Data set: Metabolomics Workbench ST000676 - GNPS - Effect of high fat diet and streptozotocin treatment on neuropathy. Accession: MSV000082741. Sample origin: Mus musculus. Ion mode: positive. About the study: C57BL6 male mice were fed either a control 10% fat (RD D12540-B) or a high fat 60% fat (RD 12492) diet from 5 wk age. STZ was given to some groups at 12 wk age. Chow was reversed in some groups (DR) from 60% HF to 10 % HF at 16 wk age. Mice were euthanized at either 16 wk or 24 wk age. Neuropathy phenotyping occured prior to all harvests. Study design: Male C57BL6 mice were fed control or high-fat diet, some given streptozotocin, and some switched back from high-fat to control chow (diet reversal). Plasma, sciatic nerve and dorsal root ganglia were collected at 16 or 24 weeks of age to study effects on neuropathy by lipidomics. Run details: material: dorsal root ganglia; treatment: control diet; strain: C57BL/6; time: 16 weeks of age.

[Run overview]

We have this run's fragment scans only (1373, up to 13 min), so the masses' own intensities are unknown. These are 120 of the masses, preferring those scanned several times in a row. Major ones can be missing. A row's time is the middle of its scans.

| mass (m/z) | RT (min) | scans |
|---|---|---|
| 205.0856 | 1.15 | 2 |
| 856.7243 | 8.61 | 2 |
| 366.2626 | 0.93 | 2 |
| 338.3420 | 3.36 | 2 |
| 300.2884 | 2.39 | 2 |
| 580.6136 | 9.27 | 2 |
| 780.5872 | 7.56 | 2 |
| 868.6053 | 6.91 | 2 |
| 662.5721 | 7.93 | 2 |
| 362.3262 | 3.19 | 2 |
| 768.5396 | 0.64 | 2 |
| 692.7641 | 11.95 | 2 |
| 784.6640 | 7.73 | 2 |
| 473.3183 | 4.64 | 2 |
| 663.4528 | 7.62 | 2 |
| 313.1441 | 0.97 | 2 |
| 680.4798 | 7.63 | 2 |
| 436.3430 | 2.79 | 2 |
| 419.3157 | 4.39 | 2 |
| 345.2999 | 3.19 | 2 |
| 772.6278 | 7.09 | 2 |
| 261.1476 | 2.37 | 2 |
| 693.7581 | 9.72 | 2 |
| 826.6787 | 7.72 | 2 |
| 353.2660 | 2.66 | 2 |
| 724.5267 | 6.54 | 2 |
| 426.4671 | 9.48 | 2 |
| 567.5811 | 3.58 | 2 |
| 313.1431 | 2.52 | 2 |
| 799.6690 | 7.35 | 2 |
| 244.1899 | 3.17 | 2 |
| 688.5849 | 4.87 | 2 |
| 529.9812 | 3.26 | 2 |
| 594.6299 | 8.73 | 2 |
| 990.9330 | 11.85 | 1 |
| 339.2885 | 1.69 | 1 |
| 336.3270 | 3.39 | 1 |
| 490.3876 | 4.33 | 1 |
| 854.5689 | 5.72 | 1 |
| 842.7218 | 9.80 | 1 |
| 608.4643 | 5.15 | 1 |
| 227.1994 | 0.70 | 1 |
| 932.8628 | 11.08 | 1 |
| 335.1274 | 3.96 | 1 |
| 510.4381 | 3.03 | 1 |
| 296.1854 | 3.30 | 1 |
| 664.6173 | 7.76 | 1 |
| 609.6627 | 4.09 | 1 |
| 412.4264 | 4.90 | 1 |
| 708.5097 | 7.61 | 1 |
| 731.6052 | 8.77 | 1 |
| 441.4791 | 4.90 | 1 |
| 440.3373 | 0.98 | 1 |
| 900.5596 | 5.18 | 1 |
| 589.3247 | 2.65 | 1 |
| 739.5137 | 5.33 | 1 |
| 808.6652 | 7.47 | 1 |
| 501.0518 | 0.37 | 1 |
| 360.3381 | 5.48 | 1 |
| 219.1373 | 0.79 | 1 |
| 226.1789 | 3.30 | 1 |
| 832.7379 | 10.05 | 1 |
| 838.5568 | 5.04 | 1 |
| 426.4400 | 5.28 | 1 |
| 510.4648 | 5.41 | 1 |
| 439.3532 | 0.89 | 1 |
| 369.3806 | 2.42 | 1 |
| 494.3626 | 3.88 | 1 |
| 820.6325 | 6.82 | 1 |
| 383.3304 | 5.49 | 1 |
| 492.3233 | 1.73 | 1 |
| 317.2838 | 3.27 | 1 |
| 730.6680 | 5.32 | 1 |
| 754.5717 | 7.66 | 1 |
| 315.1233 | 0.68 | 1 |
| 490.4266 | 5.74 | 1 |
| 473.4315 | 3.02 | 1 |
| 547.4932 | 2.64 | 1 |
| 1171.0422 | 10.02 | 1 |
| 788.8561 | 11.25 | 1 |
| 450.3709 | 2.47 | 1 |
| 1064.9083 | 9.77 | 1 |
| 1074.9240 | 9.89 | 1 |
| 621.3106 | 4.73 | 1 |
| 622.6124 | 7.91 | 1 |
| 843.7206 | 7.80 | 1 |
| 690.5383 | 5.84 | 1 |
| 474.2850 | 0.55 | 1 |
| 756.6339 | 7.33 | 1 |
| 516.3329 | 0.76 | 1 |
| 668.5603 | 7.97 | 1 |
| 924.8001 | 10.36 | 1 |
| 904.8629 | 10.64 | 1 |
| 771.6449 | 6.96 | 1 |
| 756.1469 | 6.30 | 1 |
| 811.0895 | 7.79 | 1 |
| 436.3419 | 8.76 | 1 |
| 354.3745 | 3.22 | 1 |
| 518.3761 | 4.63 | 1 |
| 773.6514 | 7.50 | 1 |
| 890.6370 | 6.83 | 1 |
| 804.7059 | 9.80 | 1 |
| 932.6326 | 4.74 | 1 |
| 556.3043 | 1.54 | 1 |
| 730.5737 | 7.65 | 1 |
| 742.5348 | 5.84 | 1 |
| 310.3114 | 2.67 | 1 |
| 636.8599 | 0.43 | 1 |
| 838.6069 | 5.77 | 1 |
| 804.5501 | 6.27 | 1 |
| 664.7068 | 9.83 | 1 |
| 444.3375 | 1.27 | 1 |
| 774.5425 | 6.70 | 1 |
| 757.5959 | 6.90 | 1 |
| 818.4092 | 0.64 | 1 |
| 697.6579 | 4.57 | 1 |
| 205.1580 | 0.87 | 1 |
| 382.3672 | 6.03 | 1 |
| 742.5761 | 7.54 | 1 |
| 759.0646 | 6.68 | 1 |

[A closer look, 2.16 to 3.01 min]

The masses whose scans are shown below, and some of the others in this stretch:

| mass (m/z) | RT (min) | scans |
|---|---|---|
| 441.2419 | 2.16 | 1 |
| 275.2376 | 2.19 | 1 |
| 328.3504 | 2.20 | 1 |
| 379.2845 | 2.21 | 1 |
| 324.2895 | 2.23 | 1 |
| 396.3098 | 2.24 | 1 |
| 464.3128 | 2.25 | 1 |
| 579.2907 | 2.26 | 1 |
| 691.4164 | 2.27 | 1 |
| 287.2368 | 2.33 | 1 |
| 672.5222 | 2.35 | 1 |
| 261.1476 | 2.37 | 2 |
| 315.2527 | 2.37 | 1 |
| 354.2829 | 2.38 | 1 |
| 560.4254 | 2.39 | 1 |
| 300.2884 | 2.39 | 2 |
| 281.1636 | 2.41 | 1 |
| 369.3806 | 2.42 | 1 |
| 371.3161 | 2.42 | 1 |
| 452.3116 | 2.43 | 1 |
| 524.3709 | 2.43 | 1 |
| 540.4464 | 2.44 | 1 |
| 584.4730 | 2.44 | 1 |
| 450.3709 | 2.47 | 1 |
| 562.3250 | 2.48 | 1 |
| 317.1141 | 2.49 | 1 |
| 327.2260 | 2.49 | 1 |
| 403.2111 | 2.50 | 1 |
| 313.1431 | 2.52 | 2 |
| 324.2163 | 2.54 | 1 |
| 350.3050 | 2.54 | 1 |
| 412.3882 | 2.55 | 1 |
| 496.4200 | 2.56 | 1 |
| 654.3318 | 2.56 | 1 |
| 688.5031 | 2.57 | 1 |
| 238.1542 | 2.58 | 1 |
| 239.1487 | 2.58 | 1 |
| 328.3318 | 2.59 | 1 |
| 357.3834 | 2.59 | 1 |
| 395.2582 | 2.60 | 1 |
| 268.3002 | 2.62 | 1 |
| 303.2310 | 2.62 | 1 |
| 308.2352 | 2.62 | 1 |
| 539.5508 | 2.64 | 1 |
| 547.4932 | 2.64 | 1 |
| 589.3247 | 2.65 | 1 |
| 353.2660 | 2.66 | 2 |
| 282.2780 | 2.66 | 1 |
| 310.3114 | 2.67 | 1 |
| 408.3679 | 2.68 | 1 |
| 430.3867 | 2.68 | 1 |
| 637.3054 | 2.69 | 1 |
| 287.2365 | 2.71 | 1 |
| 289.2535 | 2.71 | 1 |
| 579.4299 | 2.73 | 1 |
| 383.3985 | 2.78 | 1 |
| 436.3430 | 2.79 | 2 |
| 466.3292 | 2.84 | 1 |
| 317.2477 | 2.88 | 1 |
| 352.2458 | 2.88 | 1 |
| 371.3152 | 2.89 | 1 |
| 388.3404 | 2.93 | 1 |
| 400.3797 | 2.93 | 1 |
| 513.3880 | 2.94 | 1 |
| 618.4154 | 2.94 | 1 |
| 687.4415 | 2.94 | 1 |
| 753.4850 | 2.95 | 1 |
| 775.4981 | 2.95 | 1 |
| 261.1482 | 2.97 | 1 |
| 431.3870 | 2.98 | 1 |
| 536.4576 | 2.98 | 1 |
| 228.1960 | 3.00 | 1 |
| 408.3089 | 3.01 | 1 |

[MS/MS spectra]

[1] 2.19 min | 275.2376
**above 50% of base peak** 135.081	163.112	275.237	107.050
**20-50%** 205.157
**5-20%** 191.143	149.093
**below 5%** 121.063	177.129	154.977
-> Candidate ion formulas, none certain: C19H31O+, score 0.64. If C19H31O+: fragment formulas: 191.143 C13H19O+, 163.112 C11H15O+, 135.081 C9H11O+, 107.050 C7H7O+. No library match.

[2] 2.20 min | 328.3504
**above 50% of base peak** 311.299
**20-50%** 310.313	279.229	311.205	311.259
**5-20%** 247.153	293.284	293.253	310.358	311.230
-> Formula: undetermined. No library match.

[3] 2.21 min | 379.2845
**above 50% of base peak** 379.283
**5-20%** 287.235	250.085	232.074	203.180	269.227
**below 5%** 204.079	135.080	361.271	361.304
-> Composition C23H39O4+; not identified further. This scan alone may not settle the call.

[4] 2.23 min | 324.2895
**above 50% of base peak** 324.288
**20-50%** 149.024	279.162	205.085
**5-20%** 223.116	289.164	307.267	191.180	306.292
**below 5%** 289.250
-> Tentative composition C20H38NO2+. This spectrum alone may not be enough to confirm it.

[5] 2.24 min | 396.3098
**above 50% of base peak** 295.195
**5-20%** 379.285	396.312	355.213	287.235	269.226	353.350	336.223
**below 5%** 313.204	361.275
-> Composition C23H42NO4+; not identified further. Much of the strong signal is not assigned to this ion.

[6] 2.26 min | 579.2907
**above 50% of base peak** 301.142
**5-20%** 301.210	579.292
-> Tentative composition C32H44NaO8+. (p = 0.72)

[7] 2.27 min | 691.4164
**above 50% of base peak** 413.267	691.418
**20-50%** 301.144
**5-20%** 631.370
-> Candidate ion formulas, none certain: C37H59N2O10+, score 0.09. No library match.

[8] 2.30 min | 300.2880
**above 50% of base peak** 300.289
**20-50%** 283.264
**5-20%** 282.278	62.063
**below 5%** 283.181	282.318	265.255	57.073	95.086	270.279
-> Tentatively Palmitoylethanolamide, CCCCCCCCCCCCCCCC(=O)NCCO or a related isomer (C18H37NO2, [M+H]+). (p = 0.53).
Peaks: 300.289: C18H38NO2+ (precursor) | 283.264: C18H35O2+ (NH3 lost) | 282.278: C18H36NO+ (H2O lost) | 270.279: C17H36NO+ (CH2O lost) | 95.086: C7H11+

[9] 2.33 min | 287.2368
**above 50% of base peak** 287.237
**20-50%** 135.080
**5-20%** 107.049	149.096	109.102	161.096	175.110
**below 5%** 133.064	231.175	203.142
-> Ion C20H31O+, likely [M+H]+ of C20H30O; structure open. (p = 0.87).
Peaks: 287.237: C20H31O+ (precursor) | 231.175: C16H23O+ (C4H8 lost) | 161.096: C11H13O+ | 149.096: C10H13O+ | 135.080: C9H11O+ | 133.064: C9H9O+ | 107.049: C7H7O+

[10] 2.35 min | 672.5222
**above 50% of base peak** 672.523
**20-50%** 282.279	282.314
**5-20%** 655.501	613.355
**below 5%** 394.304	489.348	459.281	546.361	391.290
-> Tentative composition C34H74NO11+. This scan alone may not settle the call. (p = 0.76).
Peaks: 672.523: C34H74NO11+ (precursor) | 655.501: C34H71O11+ (NH3 lost) | 459.281: C20H43O11+ | 282.314: C19H40N+ | 282.279: C18H36NO+

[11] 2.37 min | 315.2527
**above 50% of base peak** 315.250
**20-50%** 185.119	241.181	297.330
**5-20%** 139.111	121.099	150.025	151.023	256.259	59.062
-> Formula: undetermined. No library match.

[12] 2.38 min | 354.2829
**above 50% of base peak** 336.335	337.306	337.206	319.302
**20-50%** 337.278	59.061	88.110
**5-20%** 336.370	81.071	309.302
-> Fragments with one fitting formula: 81.071 C6H9+, 59.061 C2H7N2+. Formula: undetermined. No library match.

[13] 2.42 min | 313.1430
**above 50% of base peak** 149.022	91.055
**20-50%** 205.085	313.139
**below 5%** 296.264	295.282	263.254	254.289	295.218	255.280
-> Composition C19H21O4+; not identified further. This scan alone may not settle the call.

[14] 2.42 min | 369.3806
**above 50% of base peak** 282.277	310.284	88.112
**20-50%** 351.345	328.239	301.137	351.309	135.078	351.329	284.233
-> Fragments with one fitting formula: 88.112 C5H14N+. Formula: undetermined. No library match.

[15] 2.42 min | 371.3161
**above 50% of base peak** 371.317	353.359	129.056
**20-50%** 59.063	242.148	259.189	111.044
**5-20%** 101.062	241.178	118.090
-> Tentative composition C22H43O4+.

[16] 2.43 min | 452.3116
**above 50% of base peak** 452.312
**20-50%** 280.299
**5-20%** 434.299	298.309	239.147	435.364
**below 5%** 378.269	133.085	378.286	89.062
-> Tentative composition C22H47NO6P+. This scan alone may not settle the call.

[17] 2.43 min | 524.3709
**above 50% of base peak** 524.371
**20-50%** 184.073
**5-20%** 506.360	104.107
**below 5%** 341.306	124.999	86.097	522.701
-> LPC 18:0, C26H54NO7P, [M+H]+; lysophosphatidylcholine by its class-specific fragments.
Peaks: 524.371: C26H55NO7P+ (precursor) | 506.360: C26H53NO6P+ (H2O lost) | 341.306: C21H41O3+ | 184.073: C5H15NO4P+ | 124.999: C2H6O4P+ | 104.107: C5H14NO+

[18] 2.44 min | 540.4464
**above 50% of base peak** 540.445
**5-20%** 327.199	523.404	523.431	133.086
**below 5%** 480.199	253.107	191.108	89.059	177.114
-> Tentative composition C28H62NO8+. This scan alone may not settle the call.

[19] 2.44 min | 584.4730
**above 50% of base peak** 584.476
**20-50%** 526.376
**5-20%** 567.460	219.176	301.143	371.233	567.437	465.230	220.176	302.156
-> Tentative composition C30H66NO9+.

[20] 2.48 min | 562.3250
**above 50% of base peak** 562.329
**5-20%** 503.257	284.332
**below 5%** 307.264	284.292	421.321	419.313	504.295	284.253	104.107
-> Comes out with scan 17, and together they fit one molecule, C26H54NO7P, as [M+H]+ there and [M+K]+ here. The ion is then C26H54KNO7P+.

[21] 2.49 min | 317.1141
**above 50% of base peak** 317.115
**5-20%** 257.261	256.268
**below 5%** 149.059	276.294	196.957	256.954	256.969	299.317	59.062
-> Tentative composition C19H18NaO3+. This ion alone may not settle the call.

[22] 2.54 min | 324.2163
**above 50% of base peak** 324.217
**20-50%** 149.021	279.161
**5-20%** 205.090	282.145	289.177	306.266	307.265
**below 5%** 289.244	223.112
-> Composition C18H30NO4+; not identified further. This scan alone may not settle the call.

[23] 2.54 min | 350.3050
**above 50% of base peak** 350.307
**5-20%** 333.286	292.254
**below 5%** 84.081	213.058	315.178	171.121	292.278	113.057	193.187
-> Tentative composition C22H40NO2+.

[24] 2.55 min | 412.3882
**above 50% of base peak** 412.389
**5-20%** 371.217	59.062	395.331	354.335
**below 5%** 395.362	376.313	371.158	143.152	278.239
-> Precursor loses NH3 to 395.362. Formula: undetermined. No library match.

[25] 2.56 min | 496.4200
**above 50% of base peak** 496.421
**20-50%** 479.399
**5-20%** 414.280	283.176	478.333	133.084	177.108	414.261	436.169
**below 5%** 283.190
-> Composition C26H58NO7+; not identified further. This scan alone may not settle the call.

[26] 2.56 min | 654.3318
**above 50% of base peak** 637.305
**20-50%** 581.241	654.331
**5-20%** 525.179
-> [M+NH4]+ of C33H50O8P2; best candidate, uncertain: CC(C)(C)c1ccc(OP2(=O)OCC3(CO2)COP(=O)(Oc2ccc(C(C)(C)C)cc2C(C)(C)C)OC3)c(C(C)(C)C)c1. (p = 0.63).
Peaks: 654.331: C33H54NO8P2+ (precursor) | 637.305: C33H51O8P2+ (NH3 lost) | 581.241: C29H43O8P2+ (C4H11N lost) | 525.179: C25H35O8P2+
Ranked candidates for C33H50O8P2 [M+NH4]+: CC(C)(C)c1ccc(OP2(=O)OCC3(CO2)COP(=O)(Oc2ccc(C(C)(C)C)cc2C(C)(C)C)OC3)c(C(C)(C)C)c1, p=0.63 | not listed, p=0.37

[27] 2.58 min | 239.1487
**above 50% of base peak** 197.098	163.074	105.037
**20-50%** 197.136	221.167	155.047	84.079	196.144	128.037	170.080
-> Precursor loses HNCO to 196.144. Formula: undetermined. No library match.

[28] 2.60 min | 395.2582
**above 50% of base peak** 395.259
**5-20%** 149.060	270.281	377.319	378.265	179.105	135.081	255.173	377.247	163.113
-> Tentative composition C26H35O3+.

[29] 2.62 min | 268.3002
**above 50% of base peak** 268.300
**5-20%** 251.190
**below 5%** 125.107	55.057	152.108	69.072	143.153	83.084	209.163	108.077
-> Tentative composition C18H38N+. This scan alone may not settle the call.

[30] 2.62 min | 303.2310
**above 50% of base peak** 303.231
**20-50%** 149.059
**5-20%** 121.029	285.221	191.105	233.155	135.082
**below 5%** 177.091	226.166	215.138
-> Tentative composition C20H31O2+. This scan alone may not settle the call.

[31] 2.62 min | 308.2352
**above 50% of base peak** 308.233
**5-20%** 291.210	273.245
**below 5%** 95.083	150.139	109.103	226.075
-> Precursor loses NH3 to 291.210. Candidate ion formulas, none certain: C20H31NNa+, score 0.14. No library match.

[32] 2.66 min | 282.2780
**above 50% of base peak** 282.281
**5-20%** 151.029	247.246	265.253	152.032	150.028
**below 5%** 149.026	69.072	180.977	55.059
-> Formula: undetermined. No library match.

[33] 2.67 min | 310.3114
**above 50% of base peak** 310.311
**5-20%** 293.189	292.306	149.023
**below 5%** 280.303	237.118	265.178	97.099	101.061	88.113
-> Tentative composition C20H40NO+. This spectrum alone may not be enough to confirm it.

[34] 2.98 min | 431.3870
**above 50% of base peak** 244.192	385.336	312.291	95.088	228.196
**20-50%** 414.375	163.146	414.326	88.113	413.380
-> Fragments with one fitting formula: 88.113 C5H14N+. Formula: undetermined. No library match.

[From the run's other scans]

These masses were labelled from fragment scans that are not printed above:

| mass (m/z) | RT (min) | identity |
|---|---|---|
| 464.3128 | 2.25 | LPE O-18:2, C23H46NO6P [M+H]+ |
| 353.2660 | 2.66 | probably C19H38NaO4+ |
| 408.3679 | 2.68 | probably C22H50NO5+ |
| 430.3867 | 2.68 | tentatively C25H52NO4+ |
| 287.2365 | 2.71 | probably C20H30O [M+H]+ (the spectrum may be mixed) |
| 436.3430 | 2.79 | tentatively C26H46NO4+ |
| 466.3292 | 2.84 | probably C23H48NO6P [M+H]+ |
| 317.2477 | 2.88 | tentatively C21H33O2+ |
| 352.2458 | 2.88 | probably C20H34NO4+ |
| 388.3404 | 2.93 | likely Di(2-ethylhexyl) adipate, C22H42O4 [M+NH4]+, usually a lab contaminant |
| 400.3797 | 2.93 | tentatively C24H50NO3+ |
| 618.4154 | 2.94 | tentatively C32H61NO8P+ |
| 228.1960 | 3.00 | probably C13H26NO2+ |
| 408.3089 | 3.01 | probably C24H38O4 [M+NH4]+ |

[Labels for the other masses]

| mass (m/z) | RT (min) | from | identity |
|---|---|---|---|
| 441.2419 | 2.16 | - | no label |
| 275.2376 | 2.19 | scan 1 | no label |
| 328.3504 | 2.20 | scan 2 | no label |
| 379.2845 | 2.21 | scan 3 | probably C23H39O4+ |
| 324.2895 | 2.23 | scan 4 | tentatively C20H38NO2+ |
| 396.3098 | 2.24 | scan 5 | probably C23H42NO4+ (the spectrum may be mixed) |
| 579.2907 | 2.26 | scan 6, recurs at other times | tentatively C32H44NaO8+ (perhaps background, or a peak's tail) |
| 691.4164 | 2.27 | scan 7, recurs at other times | no label (perhaps background, or a peak's tail) |
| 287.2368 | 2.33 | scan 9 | probably C20H30O [M+H]+ |
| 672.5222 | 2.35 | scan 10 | tentatively C34H74NO11+ |
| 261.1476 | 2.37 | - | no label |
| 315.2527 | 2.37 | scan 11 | no label |
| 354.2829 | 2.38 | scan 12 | no label |
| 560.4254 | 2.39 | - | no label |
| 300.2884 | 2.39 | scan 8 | tentatively Palmitoylethanolamide or an isomer, C18H37NO2 [M+H]+ |
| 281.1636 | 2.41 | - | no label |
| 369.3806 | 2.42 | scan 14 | no label |
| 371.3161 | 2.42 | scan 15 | tentatively C22H43O4+ |
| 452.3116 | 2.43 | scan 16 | tentatively C22H47NO6P+ |
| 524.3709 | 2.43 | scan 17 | LPC 18:0, C26H54NO7P [M+H]+ |
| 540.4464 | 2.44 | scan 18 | tentatively C28H62NO8+ |
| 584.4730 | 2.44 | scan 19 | tentatively C30H66NO9+ |
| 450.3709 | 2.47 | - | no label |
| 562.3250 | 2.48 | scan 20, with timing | probably [M+K]+ of the molecule that gives 524.3709 (LPC 18:0) |
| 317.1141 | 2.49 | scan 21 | tentatively C19H18NaO3+ |
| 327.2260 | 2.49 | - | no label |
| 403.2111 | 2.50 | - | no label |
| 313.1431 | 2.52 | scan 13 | probably C19H21O4+ |
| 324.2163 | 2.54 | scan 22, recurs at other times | probably C18H30NO4+ (perhaps background, or a peak's tail) |
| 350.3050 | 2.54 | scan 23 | tentatively C22H40NO2+ |
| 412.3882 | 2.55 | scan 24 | no label |
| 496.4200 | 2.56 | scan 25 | probably C26H58NO7+ |
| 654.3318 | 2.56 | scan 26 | tentatively CC(C)(C)c1ccc(OP2(=O)OCC3(CO2)COP(=O)(Oc2ccc(C(C)(C)C)cc2C(C)(C)C)OC3)c(C(C)(C)C)c1, C33H50O8P2 [M+NH4]+, usually a lab contaminant |
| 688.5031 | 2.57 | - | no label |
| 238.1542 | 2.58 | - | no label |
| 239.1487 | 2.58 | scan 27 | no label |
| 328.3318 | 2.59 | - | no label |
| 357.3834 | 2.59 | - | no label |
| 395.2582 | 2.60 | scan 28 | tentatively C26H35O3+ |
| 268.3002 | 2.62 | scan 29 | tentatively C18H38N+ |
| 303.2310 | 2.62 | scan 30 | tentatively C20H31O2+ |
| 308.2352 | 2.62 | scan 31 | no label |
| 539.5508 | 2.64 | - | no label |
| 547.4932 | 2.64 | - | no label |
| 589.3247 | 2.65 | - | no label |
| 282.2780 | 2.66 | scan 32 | no label |
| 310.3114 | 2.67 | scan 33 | tentatively C20H40NO+ |
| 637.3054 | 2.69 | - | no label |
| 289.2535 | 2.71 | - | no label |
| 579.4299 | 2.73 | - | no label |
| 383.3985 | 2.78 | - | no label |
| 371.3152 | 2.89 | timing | probably [M+H]+ of the molecule that gives 388.3404 (likely Di(2-ethylhexyl) adipate), usually a lab contaminant |
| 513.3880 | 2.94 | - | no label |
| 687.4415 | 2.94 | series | likely an ethoxylated polymer, one of a series 44.026 Da apart in neutral mass |
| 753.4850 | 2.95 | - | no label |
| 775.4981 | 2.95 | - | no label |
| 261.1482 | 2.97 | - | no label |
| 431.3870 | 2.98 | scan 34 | no label |
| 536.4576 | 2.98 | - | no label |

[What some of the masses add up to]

- At 2.43 min, 2 masses probably come from one molecule, LPC 18:0 (C26H54NO7P): 524.3709 [M+H]+ and 562.3250 [M+K]+.
- At 2.93 min, 2 masses probably come from one molecule, likely Di(2-ethylhexyl) adipate (C22H42O4), usually a lab contaminant: 388.3404 [M+NH4]+ and 371.3152 [M+H]+.